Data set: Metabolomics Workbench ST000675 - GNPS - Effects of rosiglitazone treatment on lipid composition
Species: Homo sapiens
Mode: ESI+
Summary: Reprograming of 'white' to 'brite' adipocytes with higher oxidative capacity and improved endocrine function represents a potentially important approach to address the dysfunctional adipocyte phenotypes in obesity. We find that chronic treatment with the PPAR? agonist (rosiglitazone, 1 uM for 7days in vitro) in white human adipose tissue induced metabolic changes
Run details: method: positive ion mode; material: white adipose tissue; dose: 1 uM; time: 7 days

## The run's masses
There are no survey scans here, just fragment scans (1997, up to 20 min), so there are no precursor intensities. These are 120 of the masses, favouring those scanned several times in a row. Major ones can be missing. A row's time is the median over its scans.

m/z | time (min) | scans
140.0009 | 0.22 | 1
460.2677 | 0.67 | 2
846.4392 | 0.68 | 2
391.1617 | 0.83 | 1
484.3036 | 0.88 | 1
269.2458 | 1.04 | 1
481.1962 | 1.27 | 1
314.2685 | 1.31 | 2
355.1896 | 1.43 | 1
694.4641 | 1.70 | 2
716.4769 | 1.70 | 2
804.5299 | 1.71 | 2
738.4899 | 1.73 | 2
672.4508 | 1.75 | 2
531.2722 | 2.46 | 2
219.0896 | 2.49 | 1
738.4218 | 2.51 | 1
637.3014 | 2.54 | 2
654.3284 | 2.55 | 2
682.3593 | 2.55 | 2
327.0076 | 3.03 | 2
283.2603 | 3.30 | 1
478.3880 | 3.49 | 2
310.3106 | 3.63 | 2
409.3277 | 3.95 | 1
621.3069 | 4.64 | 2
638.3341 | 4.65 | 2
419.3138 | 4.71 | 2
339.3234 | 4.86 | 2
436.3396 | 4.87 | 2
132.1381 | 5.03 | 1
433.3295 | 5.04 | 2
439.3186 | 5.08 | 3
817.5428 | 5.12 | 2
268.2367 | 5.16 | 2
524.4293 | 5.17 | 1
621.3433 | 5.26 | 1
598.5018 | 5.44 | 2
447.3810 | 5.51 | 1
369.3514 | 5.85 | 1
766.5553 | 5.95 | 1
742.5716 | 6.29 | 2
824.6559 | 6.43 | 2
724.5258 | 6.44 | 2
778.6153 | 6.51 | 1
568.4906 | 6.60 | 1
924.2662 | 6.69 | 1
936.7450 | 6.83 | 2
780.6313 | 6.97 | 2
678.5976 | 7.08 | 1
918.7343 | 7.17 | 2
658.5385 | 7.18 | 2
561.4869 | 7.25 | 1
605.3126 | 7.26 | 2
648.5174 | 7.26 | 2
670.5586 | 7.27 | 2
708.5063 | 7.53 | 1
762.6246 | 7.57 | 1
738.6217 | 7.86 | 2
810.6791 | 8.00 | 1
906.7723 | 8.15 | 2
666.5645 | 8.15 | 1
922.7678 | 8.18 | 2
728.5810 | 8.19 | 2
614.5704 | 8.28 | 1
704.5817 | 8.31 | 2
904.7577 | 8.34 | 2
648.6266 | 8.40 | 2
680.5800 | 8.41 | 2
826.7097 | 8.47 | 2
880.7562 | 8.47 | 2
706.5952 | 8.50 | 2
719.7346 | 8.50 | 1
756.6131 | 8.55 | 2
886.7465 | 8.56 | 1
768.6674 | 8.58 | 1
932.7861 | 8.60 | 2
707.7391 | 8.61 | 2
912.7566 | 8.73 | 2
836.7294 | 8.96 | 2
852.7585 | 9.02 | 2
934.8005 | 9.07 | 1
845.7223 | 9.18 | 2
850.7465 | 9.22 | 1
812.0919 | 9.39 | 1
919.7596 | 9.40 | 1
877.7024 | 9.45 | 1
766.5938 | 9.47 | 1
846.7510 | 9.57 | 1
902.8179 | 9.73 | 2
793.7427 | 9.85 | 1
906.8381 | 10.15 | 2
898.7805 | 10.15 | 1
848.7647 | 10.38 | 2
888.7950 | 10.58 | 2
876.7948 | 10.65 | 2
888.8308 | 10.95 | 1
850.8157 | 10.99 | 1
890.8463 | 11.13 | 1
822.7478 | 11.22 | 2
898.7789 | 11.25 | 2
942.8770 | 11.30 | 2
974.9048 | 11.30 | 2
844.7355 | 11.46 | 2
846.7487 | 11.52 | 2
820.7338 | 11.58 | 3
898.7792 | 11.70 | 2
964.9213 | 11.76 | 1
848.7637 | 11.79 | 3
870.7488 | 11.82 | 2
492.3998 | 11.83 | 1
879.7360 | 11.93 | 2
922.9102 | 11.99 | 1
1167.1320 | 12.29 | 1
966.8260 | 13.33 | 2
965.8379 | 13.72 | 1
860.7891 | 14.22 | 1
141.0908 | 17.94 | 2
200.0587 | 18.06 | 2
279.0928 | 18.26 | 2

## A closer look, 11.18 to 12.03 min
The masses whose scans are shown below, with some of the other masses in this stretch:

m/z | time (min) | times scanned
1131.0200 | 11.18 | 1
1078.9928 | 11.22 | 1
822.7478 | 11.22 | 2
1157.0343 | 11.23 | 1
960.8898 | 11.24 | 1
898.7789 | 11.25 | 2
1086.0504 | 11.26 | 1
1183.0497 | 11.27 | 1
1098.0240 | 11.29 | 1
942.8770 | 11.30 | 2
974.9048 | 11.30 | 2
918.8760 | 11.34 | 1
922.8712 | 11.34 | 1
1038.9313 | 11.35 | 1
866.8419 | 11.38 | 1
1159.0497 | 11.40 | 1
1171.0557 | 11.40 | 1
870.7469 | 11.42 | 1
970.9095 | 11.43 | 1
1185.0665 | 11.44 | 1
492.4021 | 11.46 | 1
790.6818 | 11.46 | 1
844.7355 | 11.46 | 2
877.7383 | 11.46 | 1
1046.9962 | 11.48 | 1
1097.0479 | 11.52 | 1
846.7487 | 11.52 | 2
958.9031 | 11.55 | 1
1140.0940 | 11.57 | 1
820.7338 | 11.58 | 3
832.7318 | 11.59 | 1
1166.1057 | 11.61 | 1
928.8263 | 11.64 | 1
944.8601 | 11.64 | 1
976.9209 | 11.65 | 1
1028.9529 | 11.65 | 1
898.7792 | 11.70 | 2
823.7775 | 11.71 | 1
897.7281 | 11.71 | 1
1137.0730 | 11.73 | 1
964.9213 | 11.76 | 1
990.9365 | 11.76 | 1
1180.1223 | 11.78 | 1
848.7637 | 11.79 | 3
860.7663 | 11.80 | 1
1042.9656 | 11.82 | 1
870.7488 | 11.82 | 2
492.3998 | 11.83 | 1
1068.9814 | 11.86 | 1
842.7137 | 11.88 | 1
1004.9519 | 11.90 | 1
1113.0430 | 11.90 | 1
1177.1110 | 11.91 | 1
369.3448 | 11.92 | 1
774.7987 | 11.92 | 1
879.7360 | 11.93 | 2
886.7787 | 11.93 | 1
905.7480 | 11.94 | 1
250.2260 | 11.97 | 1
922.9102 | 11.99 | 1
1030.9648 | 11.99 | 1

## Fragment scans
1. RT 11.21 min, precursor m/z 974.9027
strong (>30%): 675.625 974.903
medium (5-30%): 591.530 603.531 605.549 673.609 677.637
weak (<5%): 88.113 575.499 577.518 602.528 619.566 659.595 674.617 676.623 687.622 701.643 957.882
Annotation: Lipid: TG 59:2 (C62H116O6, [M+NH4]+).
Peak assignments:
- 88.113: C5H14N+
- 575.499: C37H67O4+
- 577.518: C37H69O4+
- 591.530: C38H71O4+
- 603.531: C39H71O4+
- 605.549: C39H73O4+
- 619.566: C40H75O4+
- 659.595: C43H79O4+
- 673.609: C44H81O4+
- 675.625: C44H83O4+
- 676.623: C43H82NO4+
- 701.643: C46H85O4+
- 957.882: C62H117O6+ (loss of NH3)
- 974.903: precursor

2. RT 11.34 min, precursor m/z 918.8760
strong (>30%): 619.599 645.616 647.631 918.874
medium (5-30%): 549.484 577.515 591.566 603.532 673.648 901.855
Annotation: C59H112O5, [M+NH4]+: TG O-56:2 or an isomer (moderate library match).
Peak assignments:
- 549.484: C35H65O4+
- 591.566: C39H75O3+
- 619.599: C41H79O3+
- 647.631: C43H83O3+
- 673.648: C45H85O3+
- 918.874: precursor

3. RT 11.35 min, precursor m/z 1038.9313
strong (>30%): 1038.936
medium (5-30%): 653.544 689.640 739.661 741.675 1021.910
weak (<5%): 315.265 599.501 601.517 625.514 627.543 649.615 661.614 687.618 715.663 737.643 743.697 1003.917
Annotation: C67H124NO6+; most likely C67H120O6 as [M+NH4]+. No structure assigned. (p = 0.91). Class: Glycerolipids.
Peak assignments:
- 599.501: C39H67O4+
- 601.517: C39H69O4+
- 625.514: C41H69O4+
- 649.615: C42H81O4+
- 661.614: C43H81O4+
- 689.640: C45H85O4+
- 715.663: C47H87O4+
- 737.643: C49H85O4+
- 739.661: C49H87O4+
- 741.675: C49H89O4+
- 1021.910: C67H121O6+ (loss of NH3)
- 1038.936: precursor

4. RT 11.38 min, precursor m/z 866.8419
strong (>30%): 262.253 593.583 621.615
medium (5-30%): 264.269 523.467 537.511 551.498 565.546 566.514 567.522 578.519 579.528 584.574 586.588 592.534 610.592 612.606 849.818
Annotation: The ion is C55H112NO5+. (p = 0.99).
Peak assignments:
- 262.253: C18H32N+
- 264.269: C18H34N+
- 593.583: C39H77O3+
- 621.615: C41H81O3+

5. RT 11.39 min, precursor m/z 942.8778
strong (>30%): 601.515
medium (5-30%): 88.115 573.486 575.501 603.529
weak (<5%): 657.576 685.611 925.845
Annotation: C61H116NO5+; most likely C61H112O5 as [M+NH4]+. No structure assigned. (p = 0.82). Class: Glycerolipids.
Peak assignments:
- 573.486: C37H65O4+
- 575.501: C37H67O4+
- 601.515: C39H69O4+
- 603.529: C39H71O4+
- 657.576: C43H77O4+
- 685.611: C45H81O4+

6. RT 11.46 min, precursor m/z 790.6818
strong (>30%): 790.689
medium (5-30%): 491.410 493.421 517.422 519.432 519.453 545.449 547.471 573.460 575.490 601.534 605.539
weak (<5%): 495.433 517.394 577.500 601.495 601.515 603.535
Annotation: The ion is C49H92NO6+. (p = 0.95). Class: Glycerolipids.
Peak assignments:
- 491.410: C31H55O4+
- 493.421: C31H57O4+
- 517.422: C33H57O4+
- 547.471: C35H63O4+
- 601.515: C39H69O4+
- 603.535: C39H71O4+
- 790.689: precursor

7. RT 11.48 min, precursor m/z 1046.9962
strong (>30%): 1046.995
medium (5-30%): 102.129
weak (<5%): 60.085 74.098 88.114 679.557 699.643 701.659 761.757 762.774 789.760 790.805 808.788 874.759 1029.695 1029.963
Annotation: The ion is C67H132NO6+. This scan alone may not settle the call. (p = 0.94).
Peak assignments:
- 762.774: C50H100NO3+
- 790.805: C52H104NO3+
- 1046.995: precursor

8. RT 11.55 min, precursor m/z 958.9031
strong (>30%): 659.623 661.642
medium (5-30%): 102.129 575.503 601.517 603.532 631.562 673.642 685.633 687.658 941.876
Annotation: Ion formula probably C62H120NO5+. This scan alone may not settle the call. (p = 0.71).
Peak assignments:
- 575.503: C37H67O4+
- 603.532: C39H71O4+
- 631.562: C41H75O4+

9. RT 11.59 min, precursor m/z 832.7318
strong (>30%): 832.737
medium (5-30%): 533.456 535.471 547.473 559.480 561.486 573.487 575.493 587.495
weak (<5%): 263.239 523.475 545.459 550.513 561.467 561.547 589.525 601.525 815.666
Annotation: The ion is C52H98NO6+. (p = 1.00).
Peak assignments:
- 263.239: C18H31O+
- 523.475: C33H63O4+
- 533.456: C34H61O4+
- 535.471: C34H63O4+
- 545.459: C35H61O4+
- 547.473: C35H63O4+
- 561.486: C36H65O4+
- 573.487: C37H65O4+
- 832.737: precursor

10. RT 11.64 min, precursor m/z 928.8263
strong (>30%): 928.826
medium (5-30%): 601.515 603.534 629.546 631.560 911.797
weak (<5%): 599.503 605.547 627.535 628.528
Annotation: The ion is C59H110NO6+. (p = 1.00). Class: Glycerolipids.
Peak assignments:
- 599.503: C39H67O4+
- 601.515: C39H69O4+
- 603.534: C39H71O4+
- 605.547: C39H73O4+
- 627.535: C41H71O4+
- 628.528: C40H70NO4+
- 629.546: C41H73O4+
- 631.560: C41H75O4+
- 928.826: precursor

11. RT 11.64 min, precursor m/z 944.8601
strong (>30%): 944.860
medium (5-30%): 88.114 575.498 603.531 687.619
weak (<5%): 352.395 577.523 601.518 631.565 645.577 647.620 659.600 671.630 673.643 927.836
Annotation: Ion formula probably C60H114NO6+. (p = 0.83).
Peak assignments:
- 352.395: C24H50N+
- 575.498: C37H67O4+
- 577.523: C37H69O4+
- 601.518: C39H69O4+
- 603.531: C39H71O4+
- 631.565: C41H75O4+
- 645.577: C42H77O4+
- 659.600: C43H79O4+
- 671.630: C45H83O3+
- 927.836: C60H111O6+ (loss of NH3)
- 944.860: precursor

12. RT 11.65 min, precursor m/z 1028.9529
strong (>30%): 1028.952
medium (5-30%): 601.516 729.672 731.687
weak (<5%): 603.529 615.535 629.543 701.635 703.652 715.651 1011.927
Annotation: C66H126NO6+; most likely C66H122O6 as [M+NH4]+. No structure assigned. (p = 0.99). Class: Glycerolipids.
Peak assignments:
- 601.516: C39H69O4+
- 615.535: C40H71O4+
- 729.672: C48H89O4+
- 731.687: C48H91O4+
- 1011.927: C66H123O6+ (loss of NH3)
- 1028.952: precursor

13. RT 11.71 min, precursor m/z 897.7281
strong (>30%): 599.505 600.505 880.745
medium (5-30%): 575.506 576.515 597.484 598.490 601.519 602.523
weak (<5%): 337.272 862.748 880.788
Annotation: The ion is C55H102KO6+. Another ion of the same compound would help confirm this.

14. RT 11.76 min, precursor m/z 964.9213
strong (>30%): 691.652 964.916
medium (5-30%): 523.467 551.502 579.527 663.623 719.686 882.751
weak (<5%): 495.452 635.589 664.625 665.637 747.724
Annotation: Level 4: C61H122NO6+.
Peak assignments:
- 495.452: C35H59O+
- 551.502: C35H67O4+
- 663.623: C43H83O4+
- 719.686: C47H91O4+
- 747.724: C49H95O4+
- 964.916: precursor

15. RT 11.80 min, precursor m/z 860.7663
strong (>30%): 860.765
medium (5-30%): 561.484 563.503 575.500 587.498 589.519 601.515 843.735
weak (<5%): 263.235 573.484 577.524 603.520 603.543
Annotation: The ion is C54H102NO6+. (p = 1.00). Class: Glycerolipids.
Peak assignments:
- 263.235: C18H31O+
- 561.484: C36H65O4+
- 563.503: C36H67O4+
- 573.484: C37H65O4+
- 575.500: C37H67O4+
- 577.524: C37H69O4+
- 587.498: C38H67O4+
- 589.519: C38H69O4+
- 601.515: C39H69O4+
- 860.765: precursor

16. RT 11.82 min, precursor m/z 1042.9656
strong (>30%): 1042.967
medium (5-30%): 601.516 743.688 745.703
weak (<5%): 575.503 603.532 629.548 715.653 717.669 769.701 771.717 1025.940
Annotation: Ion formula probably C67H128NO6+.
Peak assignments:
- 575.503: C37H67O4+
- 601.516: C39H69O4+
- 603.532: C39H71O4+
- 629.548: C41H73O4+
- 743.688: C49H91O4+
- 745.703: C49H93O4+
- 769.701: C51H93O4+
- 771.717: C51H95O4+
- 1025.940: C67H125O6+ (loss of NH3)
- 1042.967: precursor

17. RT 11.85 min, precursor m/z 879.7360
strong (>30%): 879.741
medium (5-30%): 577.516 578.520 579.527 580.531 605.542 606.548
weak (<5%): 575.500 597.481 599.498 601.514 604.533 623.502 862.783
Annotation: Ion formula probably C57H99O6+. Another ion of the same compound would help confirm this.

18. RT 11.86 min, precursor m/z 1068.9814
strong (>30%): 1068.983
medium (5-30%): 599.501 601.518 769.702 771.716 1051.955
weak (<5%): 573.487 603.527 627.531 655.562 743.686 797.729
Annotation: C69H130NO6+; most likely C69H126O6 as [M+NH4]+. No structure assigned. (p = 0.96). Class: Glycerolipids.
Peak assignments:
- 599.501: C39H67O4+
- 601.518: C39H69O4+
- 627.531: C41H71O4+
- 655.562: C43H75O4+
- 743.686: C49H91O4+
- 769.702: C51H93O4+
- 771.716: C51H95O4+
- 1051.955: C69H127O6+ (loss of NH3)
- 1068.983: precursor

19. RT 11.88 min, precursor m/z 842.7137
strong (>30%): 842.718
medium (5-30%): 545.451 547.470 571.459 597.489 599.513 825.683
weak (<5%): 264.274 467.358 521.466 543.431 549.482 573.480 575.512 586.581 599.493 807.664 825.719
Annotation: Ion formula probably C53H96NO6+. (p = 0.83).
Peak assignments:
- 547.470: C35H63O4+
- 586.581: C36H76NO4+
- 597.489: C39H65O4+
- 842.718: precursor

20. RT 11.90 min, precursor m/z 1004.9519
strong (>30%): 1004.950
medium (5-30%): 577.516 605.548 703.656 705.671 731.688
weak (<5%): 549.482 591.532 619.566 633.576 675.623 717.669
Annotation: Level 3: TG 61:1 | C64H122O6 | [M+NH4]+. Sum composition; the individual chains are not resolved.
Peak assignments:
- 577.516: C37H69O4+
- 591.532: C38H71O4+
- 605.548: C39H73O4+
- 619.566: C40H75O4+
- 633.576: C41H77O4+
- 675.623: C44H83O4+
- 703.656: C46H87O4+
- 705.671: C46H89O4+
- 717.669: C47H89O4+
- 731.688: C48H91O4+
- 1004.950: precursor

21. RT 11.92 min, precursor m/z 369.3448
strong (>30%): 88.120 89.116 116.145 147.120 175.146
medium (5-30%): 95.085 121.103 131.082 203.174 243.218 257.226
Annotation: Small ions: 121.103 C9H13+, 116.145 C7H18N+.

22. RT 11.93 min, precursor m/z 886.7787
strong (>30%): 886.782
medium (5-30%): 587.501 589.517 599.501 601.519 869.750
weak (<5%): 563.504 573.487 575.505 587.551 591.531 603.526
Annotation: The ion is C56H104NO6+. (p = 0.99). Class: Glycerolipids.
Peak assignments:
- 563.504: C36H67O4+
- 573.487: C37H65O4+
- 575.505: C37H67O4+
- 587.501: C38H67O4+
- 589.517: C38H69O4+
- 591.531: C38H71O4+
- 599.501: C39H67O4+
- 601.519: C39H69O4+
- 886.782: precursor

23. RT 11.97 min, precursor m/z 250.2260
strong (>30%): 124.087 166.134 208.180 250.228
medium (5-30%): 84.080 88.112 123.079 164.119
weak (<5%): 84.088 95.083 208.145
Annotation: C15H28N3+; most likely C15H27N3 as [M+H]+. No structure assigned. (p = 0.86).
Peak assignments:
- 84.080: C5H10N+
- 88.112: C5H14N+
- 124.087: C6H10N3+
- 164.119: C9H14N3+ (loss of C6H14)
- 166.134: C9H16N3+ (loss of C6H12)
- 208.180: C12H22N3+ (loss of C3H6)
- 250.228: precursor

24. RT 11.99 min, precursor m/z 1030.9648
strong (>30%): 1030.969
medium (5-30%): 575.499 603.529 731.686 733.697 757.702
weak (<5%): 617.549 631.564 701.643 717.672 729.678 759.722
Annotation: The ion is C66H128NO6+. (p = 0.99). Class: Glycerolipids.
Peak assignments:
- 575.499: C37H67O4+
- 617.549: C40H73O4+
- 631.564: C41H75O4+
- 701.643: C46H85O4+
- 717.672: C47H89O4+
- 729.678: C48H89O4+
- 731.686: C48H91O4+
- 757.702: C50H93O4+
- 759.722: C50H95O4+
- 1030.969: precursor

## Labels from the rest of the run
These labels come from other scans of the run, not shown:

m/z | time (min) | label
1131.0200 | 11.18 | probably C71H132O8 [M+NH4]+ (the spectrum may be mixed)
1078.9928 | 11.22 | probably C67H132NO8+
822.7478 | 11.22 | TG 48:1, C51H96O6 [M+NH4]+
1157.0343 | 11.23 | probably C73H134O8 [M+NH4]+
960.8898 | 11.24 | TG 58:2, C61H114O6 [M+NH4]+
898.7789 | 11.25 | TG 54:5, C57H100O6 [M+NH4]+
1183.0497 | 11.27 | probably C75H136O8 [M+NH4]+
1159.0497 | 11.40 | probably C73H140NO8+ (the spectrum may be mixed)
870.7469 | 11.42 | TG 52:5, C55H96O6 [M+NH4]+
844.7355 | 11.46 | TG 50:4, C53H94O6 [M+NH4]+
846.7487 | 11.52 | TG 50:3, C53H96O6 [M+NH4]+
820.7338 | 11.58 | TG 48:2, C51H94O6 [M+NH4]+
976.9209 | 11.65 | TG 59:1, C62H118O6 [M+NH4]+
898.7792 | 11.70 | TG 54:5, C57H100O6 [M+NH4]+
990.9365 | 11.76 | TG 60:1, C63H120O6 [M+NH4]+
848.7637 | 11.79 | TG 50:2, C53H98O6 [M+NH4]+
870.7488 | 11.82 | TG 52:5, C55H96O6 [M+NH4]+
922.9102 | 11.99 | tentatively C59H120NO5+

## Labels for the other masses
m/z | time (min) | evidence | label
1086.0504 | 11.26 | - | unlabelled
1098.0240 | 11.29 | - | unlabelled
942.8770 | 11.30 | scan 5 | probably C61H112O5 [M+NH4]+
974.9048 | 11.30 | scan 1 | TG 59:2, C62H116O6 [M+NH4]+
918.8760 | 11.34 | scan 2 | tentatively TG O-56:2 or an isomer, C59H112O5 [M+NH4]+
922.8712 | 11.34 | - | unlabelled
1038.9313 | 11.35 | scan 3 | probably C67H120O6 [M+NH4]+
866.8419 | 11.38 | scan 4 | C55H112NO5+
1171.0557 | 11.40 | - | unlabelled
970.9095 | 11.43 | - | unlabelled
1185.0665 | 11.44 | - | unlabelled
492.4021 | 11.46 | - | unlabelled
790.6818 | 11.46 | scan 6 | C49H92NO6+
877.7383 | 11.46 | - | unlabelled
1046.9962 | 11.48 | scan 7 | probably C67H132NO6+
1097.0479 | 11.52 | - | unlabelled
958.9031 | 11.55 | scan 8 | tentatively C62H120NO5+
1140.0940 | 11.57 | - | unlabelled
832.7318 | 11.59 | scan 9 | C52H98NO6+
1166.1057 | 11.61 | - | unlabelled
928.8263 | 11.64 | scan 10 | C59H110NO6+
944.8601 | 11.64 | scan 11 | tentatively C60H114NO6+
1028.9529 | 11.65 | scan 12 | probably C66H122O6 [M+NH4]+
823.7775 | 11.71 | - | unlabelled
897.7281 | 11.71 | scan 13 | probably C55H102KO6+
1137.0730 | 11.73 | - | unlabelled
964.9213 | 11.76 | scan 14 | C61H122NO6+
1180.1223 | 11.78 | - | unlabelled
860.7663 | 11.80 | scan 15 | C54H102NO6+
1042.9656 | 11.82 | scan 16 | tentatively C67H128NO6+
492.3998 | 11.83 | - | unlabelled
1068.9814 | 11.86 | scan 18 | probably C69H126O6 [M+NH4]+
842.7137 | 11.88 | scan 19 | tentatively C53H96NO6+
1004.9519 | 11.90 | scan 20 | TG 61:1, C64H122O6 [M+NH4]+
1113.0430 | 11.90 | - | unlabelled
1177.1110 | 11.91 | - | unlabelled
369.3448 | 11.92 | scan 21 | unlabelled
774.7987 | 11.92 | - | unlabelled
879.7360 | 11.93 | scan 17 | tentatively C57H99O6+
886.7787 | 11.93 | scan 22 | C56H104NO6+
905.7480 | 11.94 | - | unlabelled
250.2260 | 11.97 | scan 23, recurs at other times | probably C15H27N3 [M+H]+ (perhaps background, or a peak's tail)
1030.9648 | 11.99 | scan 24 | C66H128NO6+